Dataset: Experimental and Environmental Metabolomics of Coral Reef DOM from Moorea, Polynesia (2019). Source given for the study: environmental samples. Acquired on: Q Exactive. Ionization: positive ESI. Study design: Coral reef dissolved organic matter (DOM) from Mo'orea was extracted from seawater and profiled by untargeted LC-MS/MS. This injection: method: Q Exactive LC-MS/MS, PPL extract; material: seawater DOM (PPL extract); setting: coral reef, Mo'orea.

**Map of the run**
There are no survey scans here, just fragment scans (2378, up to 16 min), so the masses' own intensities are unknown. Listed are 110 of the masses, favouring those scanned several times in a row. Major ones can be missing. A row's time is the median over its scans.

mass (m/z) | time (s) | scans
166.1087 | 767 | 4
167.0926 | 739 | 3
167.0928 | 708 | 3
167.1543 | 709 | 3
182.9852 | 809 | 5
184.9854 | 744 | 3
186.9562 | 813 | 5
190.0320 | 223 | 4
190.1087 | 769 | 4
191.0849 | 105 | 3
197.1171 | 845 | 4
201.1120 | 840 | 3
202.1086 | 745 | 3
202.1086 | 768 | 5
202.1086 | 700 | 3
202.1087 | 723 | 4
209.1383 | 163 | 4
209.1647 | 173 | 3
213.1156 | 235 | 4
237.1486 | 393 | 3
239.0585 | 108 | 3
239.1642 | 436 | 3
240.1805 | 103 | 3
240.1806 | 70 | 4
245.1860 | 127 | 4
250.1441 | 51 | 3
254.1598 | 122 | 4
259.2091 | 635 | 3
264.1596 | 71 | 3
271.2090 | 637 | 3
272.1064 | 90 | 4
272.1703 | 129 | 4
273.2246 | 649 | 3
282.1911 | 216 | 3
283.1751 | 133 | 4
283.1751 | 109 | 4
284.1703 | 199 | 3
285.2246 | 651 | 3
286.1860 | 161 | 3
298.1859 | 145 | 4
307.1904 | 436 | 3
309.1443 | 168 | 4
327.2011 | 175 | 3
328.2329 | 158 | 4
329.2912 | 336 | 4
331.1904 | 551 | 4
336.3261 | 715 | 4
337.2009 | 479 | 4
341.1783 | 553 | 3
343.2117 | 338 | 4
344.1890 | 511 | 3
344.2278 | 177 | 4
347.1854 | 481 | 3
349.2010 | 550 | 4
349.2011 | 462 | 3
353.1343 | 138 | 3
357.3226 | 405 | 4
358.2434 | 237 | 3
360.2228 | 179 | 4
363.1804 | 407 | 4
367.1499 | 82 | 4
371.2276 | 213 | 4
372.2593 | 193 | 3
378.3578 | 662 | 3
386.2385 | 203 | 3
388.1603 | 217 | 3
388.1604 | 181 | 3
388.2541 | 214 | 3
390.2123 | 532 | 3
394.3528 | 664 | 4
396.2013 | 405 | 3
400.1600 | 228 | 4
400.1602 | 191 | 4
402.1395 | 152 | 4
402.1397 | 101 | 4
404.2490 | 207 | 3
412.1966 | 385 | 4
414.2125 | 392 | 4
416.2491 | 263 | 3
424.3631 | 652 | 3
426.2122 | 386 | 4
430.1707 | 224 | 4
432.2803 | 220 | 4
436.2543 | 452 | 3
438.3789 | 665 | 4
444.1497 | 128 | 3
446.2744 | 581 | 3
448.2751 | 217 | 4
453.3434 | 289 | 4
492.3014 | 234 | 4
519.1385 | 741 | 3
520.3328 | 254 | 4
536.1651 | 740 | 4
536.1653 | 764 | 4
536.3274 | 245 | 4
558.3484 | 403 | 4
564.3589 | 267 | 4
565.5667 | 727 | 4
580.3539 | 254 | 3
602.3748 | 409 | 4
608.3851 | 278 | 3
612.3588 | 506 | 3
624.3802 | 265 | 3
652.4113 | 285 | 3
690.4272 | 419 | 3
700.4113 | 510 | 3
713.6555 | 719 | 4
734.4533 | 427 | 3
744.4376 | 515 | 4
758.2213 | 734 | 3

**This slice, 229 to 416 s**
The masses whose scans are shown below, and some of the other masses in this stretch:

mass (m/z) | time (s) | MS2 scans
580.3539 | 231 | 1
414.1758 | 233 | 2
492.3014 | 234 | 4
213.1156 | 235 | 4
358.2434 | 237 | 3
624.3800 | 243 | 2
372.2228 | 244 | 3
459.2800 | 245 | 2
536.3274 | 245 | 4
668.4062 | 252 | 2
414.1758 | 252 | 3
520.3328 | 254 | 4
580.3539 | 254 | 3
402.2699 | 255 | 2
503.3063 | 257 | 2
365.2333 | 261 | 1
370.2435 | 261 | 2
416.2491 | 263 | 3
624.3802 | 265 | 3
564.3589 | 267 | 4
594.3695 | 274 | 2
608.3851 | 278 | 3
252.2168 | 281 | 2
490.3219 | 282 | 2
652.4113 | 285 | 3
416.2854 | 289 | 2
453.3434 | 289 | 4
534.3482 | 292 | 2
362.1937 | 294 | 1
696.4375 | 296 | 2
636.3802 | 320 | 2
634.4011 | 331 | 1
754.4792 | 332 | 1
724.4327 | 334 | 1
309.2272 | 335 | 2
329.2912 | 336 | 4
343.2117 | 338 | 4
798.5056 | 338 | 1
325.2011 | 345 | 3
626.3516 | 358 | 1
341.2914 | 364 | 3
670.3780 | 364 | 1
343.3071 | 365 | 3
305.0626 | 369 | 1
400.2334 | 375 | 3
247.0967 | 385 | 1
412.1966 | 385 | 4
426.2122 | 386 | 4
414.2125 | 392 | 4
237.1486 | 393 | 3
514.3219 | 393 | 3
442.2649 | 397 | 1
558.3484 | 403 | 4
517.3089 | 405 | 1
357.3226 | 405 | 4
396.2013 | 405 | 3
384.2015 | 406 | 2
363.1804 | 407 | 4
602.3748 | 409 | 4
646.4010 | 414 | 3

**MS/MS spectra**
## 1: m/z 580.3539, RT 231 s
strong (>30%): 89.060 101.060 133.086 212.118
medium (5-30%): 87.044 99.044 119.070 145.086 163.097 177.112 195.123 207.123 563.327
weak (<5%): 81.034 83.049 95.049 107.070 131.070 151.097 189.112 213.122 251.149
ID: C24H54NO14+; most likely C24H50O14 as [M+NH4]+. No structure assigned. (p = 0.96).
Peaks: 87.044 C4H7O2+; 89.060 C4H9O2+; 99.044 C5H7O2+; 101.060 C5H9O2+; 107.070 C4H11O3+; 119.070 C5H11O3+; 133.086 C6H13O3+; 145.086 C7H13O3+; 163.097 C7H15O4+; 177.112 C8H17O4+; 189.112 C9H17O4+; 195.123 C8H19O5+; 207.123 C9H19O5+; 251.149 C11H23O6+; 563.327 C24H51O14+ (NH3 lost)
Candidates for C24H50O14 [M+NH4]+, with the chance of each: OCCOCCOCCOCCOCC(O)COCCOCC(O)COCCOCCOCCOCCO (in silico), p=12%; none of these, p=88%

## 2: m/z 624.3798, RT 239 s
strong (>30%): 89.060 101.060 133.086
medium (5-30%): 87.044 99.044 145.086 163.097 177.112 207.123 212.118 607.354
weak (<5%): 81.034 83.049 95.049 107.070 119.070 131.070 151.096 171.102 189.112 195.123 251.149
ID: C26H58NO15+; most likely C26H54O15 as [M+NH4]+. No structure assigned. (p = 0.96).
Peaks: 87.044 C4H7O2+; 89.060 C4H9O2+; 99.044 C5H7O2+; 101.060 C5H9O2+; 119.070 C5H11O3+; 131.070 C6H11O3+; 133.086 C6H13O3+; 145.086 C7H13O3+; 163.097 C7H15O4+; 177.112 C8H17O4+; 189.112 C9H17O4+; 195.123 C8H19O5+; 207.123 C9H19O5+; 251.149 C11H23O6+; 607.354 C26H55O15+ (NH3 lost)

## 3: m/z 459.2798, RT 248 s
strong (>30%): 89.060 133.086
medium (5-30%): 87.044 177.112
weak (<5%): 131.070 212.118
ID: The ion is C20H43O11+. (p = 0.98). Class: Organooxygen compounds.
Peaks: 87.044 C4H7O2+; 89.060 C4H9O2+; 133.086 C6H13O3+; 177.112 C8H17O4+

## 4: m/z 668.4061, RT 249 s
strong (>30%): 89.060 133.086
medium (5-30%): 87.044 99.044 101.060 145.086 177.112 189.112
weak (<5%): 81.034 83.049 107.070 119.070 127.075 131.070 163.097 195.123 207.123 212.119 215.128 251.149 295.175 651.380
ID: C28H62NO16+; most likely C28H58O16 as [M+NH4]+. No structure assigned. (p = 0.96).
Peaks: 87.044 C4H7O2+; 89.060 C4H9O2+; 99.044 C5H7O2+; 101.060 C5H9O2+; 133.086 C6H13O3+; 145.086 C7H13O3+; 177.112 C8H17O4+; 189.112 C9H17O4+; 207.123 C9H19O5+; 651.380 C28H59O16+ (NH3 lost)

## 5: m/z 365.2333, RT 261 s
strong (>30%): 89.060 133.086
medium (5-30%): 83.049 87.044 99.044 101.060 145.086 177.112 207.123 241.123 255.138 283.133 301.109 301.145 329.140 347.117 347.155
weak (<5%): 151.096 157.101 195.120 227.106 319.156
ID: Fragments with one fitting formula: 145.086 C7H13O3+, 133.086 C6H13O3+, 101.060 C5H9O2+, 99.044 C5H7O2+, 89.060 C4H9O2+, 87.044 C4H7O2+, 83.049 C5H7O+. Candidate ion formulas, none certain: C21H33O5+, score 0.15.

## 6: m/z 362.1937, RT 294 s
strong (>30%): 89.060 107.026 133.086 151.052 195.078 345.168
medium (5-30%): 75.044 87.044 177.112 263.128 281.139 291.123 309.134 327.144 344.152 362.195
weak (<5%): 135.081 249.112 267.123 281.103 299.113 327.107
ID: C14H33ClNO7+; most likely C14H29ClO7 as [M+NH4]+. No structure assigned. (p = 0.90).
Peaks: 75.044 C3H7O2+; 87.044 C4H7O2+; 89.060 C4H9O2+; 107.026 C4H8ClO+; 133.086 C6H13O3+; 151.052 C6H12ClO2+; 177.112 C8H17O4+; 195.078 C8H16ClO3+; 345.168 C14H30ClO7+ (NH3 lost); 362.195 C14H33ClNO7+ precursor
Candidates for C14H29ClO7 [M+NH4]+, with the chance of each: OCCOCCOCCOCCOCCOCCOCCCl, p=43%; none of these, p=57%

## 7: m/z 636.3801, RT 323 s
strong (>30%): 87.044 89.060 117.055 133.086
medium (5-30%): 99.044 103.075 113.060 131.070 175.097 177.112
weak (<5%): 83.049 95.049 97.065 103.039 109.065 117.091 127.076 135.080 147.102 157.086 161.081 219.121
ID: C27H58NO15+; most likely C27H54O15 as [M+NH4]+. No structure assigned. (p = 0.95).
Peaks: 87.044 C4H7O2+; 89.060 C4H9O2+; 95.049 C6H7O+; 99.044 C5H7O2+; 103.039 C4H7O3+; 103.075 C5H11O2+; 113.060 C6H9O2+; 117.055 C5H9O3+; 117.091 C6H13O2+; 131.070 C6H11O3+; 133.086 C6H13O3+; 147.102 C7H15O3+; 175.097 C8H15O4+; 177.112 C8H17O4+
Candidates for C27H54O15 [M+NH4]+, with the chance of each: O=C(O)CCOCCOCCOCCOCCOCCOCCOCCOCCOCCOCCOCCOCCO, p=13%; COC(=O)COCCOCCOCCOCCOCCOCCOCCOCCOCCOCCOCCOCCO, p=13%; none of these, p=74%

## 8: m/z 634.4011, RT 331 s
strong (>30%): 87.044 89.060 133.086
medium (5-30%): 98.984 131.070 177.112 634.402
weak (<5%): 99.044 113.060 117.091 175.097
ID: C28H60NO14+; most likely C28H56O14 as [M+NH4]+. No structure assigned. (p = 0.95). Class: Carboxylic acids and derivatives.
Peaks: 87.044 C4H7O2+; 89.060 C4H9O2+; 99.044 C5H7O2+; 131.070 C6H11O3+; 133.086 C6H13O3+; 177.112 C8H17O4+; 634.402 C28H60NO14+ precursor
Candidates for C28H56O14 [M+NH4]+, with the chance of each: CCOCCOCCOCCOCCOCCOCCOCCOCCOCCOCCOCCOCCOC(C)=O, p=34%; CC(C)(C)OC(=O)COCCOCCOCCOCCOCCOCCOCCOCCOCCOCCOCCO, p=32%; none of these, p=34%

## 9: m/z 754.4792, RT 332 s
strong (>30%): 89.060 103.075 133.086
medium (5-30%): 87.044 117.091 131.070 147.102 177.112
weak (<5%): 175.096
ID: C33H72NO17+; most likely C33H68O17 as [M+NH4]+. No structure assigned. (p = 0.94). Class: Organooxygen compounds.
Peaks: 87.044 C4H7O2+; 89.060 C4H9O2+; 103.075 C5H11O2+; 117.091 C6H13O2+; 131.070 C6H11O3+; 133.086 C6H13O3+; 147.102 C7H15O3+; 177.112 C8H17O4+
Candidates for C33H68O17 [M+NH4]+, with the chance of each: COCCOCCOCCOCCOCCOCCOCCOCCOCCOCCOCCOCCOCCOCCOCCOCCO, p=48%; none of these, p=52%

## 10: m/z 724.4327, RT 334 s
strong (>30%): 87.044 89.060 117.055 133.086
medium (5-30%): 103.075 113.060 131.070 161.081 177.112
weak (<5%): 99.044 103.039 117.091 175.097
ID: C31H66NO17+; most likely C31H62O17 as [M+NH4]+. No structure assigned. (p = 0.95). Class: Carboxylic acids and derivatives.
Peaks: 87.044 C4H7O2+; 89.060 C4H9O2+; 103.039 C4H7O3+; 103.075 C5H11O2+; 113.060 C6H9O2+; 117.055 C5H9O3+; 131.070 C6H11O3+; 133.086 C6H13O3+; 161.081 C7H13O4+; 175.097 C8H15O4+; 177.112 C8H17O4+
Candidates for C31H62O17 [M+NH4]+, with the chance of each: COC(=O)COCCOCCOCCOCCOCCOCCOCCOCCOCCOCCOCCOCCOCCOCCO, p=44%; O=C(O)CCOCCOCCOCCOCCOCCOCCOCCOCCOCCOCCOCCOCCOCCOCCO, p=9%; none of these, p=47%

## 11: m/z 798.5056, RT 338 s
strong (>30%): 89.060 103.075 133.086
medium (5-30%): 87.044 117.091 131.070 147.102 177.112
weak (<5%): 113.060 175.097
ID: C35H76NO18+; most likely C35H72O18 as [M+NH4]+. No structure assigned. (p = 0.93). Class: Organooxygen compounds.
Peaks: 87.044 C4H7O2+; 89.060 C4H9O2+; 103.075 C5H11O2+; 117.091 C6H13O2+; 131.070 C6H11O3+; 133.086 C6H13O3+; 147.102 C7H15O3+; 177.112 C8H17O4+
Candidates for C35H72O18 [M+NH4]+, with the chance of each: COCCOCCOCCOCCOCCOCCOCCOCCOCCOCCOCCOCCOCCOCCOCCOCCOCCO, p=45%; COCCOCCOCCOCCOCC(COCCOCCOCCOCCOC)(COCCOCCOCCOCCOC)COCC(O)CO, p=4%; none of these, p=51%

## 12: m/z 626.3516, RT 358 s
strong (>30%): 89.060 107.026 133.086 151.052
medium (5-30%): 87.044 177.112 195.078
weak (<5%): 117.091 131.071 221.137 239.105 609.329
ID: C26H57ClNO13+; most likely C26H53ClO13 as [M+NH4]+. No structure assigned. (p = 0.98). Class: Organooxygen compounds.
Peaks: 87.044 C4H7O2+; 89.060 C4H9O2+; 107.026 C4H8ClO+; 117.091 C6H13O2+; 133.086 C6H13O3+; 151.052 C6H12ClO2+; 177.112 C8H17O4+; 195.078 C8H16ClO3+
Candidates for C26H53ClO13 [M+NH4]+, with the chance of each: OCCOCCOCCOCCOCCOCCOCCOCCOCCOCCOCCOCCOCCCl, p=43%; none of these, p=57%

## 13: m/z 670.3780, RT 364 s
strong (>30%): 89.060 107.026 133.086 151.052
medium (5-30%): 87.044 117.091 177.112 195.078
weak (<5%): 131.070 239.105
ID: C28H61ClNO14+; most likely C28H57ClO14 as [M+NH4]+. No structure assigned. (p = 0.97). Class: Organooxygen compounds.
Peaks: 87.044 C4H7O2+; 89.060 C4H9O2+; 107.026 C4H8ClO+; 117.091 C6H13O2+; 131.070 C6H11O3+; 133.086 C6H13O3+; 151.052 C6H12ClO2+; 177.112 C8H17O4+; 195.078 C8H16ClO3+
Candidates for C28H57ClO14 [M+NH4]+, with the chance of each: OCCOCCOCCOCCOCCOCCOCCOCCOCCOCCOCCOCCOCCOCCCl, p=47%; none of these, p=53%

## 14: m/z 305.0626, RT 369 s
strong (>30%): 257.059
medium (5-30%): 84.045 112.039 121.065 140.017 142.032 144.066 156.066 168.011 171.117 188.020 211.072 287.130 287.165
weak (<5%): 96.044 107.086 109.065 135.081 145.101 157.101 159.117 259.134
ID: Best ion formula, uncertain: C11H17N2O4S2+. A better scan would help confirm this. (p = 0.89).
Peaks: 84.045 C4H6NO+; 96.044 C5H6NO+; 107.086 C8H11+; 109.065 C7H9O+; 112.039 C5H6NO2+; 121.065 C8H9O+; 135.081 C9H11O+; 140.017 C6H6NOS+; 142.032 C6H8NOS+; 144.066 C6H10NO3+; 145.101 C11H13+; 156.066 C7H10NO3+; 168.011 C7H6NO2S+; 188.020 C7H10NOS2+; 211.072 C9H11N2O4+ (C2H6S2 lost); 257.059 C10H13N2O4S+ (CH4S lost)

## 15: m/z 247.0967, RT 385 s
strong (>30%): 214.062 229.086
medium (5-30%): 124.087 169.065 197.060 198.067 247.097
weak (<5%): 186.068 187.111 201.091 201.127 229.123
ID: C14H15O4+; most likely C14H14O4 as [M+H]+. No structure assigned. (p = 0.95).
Peaks: 169.065 C12H9O+ (C2H6O3 lost); 197.060 C13H9O2+; 198.067 C13H10O2+•; 214.062 C13H10O3+•; 229.086 C14H13O3+ (H2O lost); 247.097 C14H15O4+ precursor
Candidates for C14H14O4 [M+H]+, with the chance of each: Torachrysone, COc1cc(O)c2c(O)c(C(C)=O)c(C)cc2c1, p=11%; COc1cc(OC)c2c(O)c(C(C)=O)ccc2c1 (in silico), p=9%; 1-(1-hydroxy-3,8-dimethoxynaphthalen-2-yl)ethanone, COc1cc2cccc(OC)c2c(O)c1C(C)=O, p=5%; none of these, p=75%

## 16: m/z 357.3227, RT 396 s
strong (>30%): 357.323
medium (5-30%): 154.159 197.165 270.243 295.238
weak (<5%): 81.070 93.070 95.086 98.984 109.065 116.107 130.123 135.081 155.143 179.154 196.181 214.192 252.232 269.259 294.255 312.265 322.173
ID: Fragments with one fitting formula: 155.143 C10H19O+, 154.159 C10H20N+, 135.081 C9H11O+, 130.123 C7H16NO+, 116.107 C6H14NO+, 109.065 C7H9O+, 95.086 C7H11+, 93.070 C7H9+, 81.070 C6H9+. Candidate ion formulas, none certain: C19H41N4O2+, score 0.16.

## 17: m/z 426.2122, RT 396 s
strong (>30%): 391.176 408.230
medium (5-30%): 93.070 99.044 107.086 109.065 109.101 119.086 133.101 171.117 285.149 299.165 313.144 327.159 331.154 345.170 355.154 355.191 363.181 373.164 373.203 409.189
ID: C21H32NO8+; most likely C21H28O8 as [M+NH4]+. No structure assigned.

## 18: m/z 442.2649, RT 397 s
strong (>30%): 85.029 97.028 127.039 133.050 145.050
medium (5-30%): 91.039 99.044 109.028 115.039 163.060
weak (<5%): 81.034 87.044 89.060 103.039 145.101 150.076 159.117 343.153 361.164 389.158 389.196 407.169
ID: C19H40NO10+; most likely C19H36O10 as [M+NH4]+. No structure assigned. (p = 1.00). Class: Fatty Acyls.
Peaks: 85.029 C4H5O2+; 87.044 C4H7O2+; 91.039 C3H7O3+; 97.028 C5H5O2+; 99.044 C5H7O2+; 109.028 C6H5O2+; 115.039 C5H7O3+; 127.039 C6H7O3+; 133.050 C5H9O4+; 145.050 C6H9O4+; 145.101 C11H13+; 163.060 C6H11O5+

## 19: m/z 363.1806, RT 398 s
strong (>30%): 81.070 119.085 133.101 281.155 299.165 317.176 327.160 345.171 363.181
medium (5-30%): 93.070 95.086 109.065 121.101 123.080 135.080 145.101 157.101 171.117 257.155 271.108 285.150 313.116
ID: C20H27O6+; most likely C20H26O6 as [M+H]+. No structure assigned. (p = 0.92).
Peaks: 81.070 C6H9+; 93.070 C7H9+; 95.086 C7H11+; 109.065 C7H9O+; 119.085 C9H11+; 121.101 C9H13+; 123.080 C8H11O+; 133.101 C10H13+; 135.080 C9H11O+; 145.101 C11H13+; 157.101 C12H13+; 171.117 C13H15+; 257.155 C17H21O2+; 281.155 C19H21O2+; 363.181 C20H27O6+ precursor

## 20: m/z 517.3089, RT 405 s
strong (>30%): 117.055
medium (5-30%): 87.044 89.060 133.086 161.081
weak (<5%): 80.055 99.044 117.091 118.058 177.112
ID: Fragments with one fitting formula: 161.081 C7H13O4+, 133.086 C6H13O3+, 117.055 C5H9O3+, 89.060 C4H9O2+, 87.044 C4H7O2+.

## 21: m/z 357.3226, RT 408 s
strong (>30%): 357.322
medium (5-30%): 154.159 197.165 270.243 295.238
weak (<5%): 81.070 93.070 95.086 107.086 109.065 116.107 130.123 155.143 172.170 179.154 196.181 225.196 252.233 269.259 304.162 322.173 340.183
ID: Fragments with one fitting formula: 172.170 C10H22NO+, 155.143 C10H19O+, 154.159 C10H20N+, 130.123 C7H16NO+, 116.107 C6H14NO+, 109.065 C7H9O+, 107.086 C8H11+, 95.086 C7H11+, 93.070 C7H9+, 81.070 C6H9+. Candidate ion formulas, none certain: C19H41N4O2+, score 0.26.

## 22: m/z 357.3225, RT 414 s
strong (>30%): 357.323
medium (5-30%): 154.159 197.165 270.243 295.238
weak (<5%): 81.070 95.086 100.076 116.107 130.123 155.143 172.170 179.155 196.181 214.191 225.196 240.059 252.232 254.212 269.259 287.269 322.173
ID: Fragments with one fitting formula: 172.170 C10H22NO+, 155.143 C10H19O+, 154.159 C10H20N+, 130.123 C7H16NO+, 116.107 C6H14NO+, 100.076 C5H10NO+, 95.086 C7H11+, 81.070 C6H9+. Candidate ion formulas, none certain: C19H41N4O2+, score 0.29.

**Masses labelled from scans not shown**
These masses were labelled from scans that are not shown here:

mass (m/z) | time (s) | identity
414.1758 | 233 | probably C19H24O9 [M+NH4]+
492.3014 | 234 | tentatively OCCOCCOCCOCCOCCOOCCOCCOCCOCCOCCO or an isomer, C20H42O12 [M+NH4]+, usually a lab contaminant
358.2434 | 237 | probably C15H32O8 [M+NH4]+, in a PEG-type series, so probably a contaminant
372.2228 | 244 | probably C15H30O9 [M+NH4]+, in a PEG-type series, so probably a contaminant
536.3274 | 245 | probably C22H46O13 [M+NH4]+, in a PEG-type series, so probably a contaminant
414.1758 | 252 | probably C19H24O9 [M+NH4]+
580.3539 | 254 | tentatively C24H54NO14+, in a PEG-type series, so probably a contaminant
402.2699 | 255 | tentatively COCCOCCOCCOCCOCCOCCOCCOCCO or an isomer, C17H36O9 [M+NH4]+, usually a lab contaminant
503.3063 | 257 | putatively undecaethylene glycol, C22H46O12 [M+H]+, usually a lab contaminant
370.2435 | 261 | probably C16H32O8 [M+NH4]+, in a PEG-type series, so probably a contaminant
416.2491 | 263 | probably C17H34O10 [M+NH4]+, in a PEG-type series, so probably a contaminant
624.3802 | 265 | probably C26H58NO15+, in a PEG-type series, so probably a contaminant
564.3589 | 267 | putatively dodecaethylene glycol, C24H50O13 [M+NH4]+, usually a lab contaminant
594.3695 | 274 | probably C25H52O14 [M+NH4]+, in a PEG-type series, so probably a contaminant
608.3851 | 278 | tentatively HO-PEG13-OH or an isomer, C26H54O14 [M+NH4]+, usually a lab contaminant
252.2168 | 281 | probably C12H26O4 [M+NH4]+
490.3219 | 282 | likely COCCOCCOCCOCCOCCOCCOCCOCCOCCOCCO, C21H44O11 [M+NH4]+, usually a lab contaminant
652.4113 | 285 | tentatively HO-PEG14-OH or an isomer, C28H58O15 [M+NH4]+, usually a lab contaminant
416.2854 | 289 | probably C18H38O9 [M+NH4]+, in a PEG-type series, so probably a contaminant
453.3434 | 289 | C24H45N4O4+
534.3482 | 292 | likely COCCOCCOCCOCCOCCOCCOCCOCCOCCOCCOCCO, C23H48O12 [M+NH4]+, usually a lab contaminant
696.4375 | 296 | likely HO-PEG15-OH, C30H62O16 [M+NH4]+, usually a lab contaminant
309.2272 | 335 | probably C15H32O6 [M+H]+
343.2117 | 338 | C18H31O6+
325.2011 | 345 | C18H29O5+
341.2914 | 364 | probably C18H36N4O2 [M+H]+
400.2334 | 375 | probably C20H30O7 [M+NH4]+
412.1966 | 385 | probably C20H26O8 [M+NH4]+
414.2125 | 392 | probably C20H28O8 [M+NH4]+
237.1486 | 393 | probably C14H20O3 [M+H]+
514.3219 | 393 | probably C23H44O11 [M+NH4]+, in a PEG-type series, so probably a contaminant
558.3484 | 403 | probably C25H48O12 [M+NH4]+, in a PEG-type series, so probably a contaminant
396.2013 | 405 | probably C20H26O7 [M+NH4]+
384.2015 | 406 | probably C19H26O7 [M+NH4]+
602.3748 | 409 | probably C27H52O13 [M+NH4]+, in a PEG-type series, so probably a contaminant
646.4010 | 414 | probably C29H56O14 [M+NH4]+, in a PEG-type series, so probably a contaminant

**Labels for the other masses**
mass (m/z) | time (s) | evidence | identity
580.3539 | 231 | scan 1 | probably C24H50O14 [M+NH4]+, in a PEG-type series, so probably a contaminant
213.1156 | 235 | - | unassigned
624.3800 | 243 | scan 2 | probably C26H54O15 [M+NH4]+, in a PEG-type series, so probably a contaminant
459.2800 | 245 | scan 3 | C20H43O11+, in a PEG-type series, so probably a contaminant
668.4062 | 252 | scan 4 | probably C28H58O16 [M+NH4]+, in a PEG-type series, so probably a contaminant
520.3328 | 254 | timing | probably [M+NH4]+ of the molecule that gives 503.3063 (putatively undecaethylene glycol), usually a lab contaminant
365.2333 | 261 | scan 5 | unassigned
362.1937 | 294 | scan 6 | probably C14H29ClO7 [M+NH4]+, in a PEG-type series, so probably a contaminant
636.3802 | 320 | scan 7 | probably C27H54O15 [M+NH4]+, in a PEG-type series, so probably a contaminant
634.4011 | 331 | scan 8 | probably C28H56O14 [M+NH4]+, in a PEG-type series, so probably a contaminant
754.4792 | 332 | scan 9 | probably C33H68O17 [M+NH4]+, in a PEG-type series, so probably a contaminant
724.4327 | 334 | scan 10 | probably C31H62O17 [M+NH4]+, in a PEG-type series, so probably a contaminant
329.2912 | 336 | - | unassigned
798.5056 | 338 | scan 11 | probably C35H72O18 [M+NH4]+, in a PEG-type series, so probably a contaminant
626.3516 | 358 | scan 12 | probably C26H53ClO13 [M+NH4]+, in a PEG-type series, so probably a contaminant
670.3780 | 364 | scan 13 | probably C28H57ClO14 [M+NH4]+, in a PEG-type series, so probably a contaminant
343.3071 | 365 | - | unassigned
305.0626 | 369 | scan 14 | tentatively C11H17N2O4S2+
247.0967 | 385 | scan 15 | probably C14H14O4 [M+H]+
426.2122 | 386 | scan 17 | probably C21H28O8 [M+NH4]+
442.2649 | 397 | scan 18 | probably C19H36O10 [M+NH4]+
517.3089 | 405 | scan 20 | unassigned
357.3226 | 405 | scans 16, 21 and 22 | unassigned
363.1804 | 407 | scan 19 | probably C20H26O6 [M+H]+

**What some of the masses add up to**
- At 257 s, 2 masses probably come from one molecule, putatively undecaethylene glycol (C22H46O12), usually a lab contaminant: 503.3063 [M+H]+ and 520.3328 [M+NH4]+.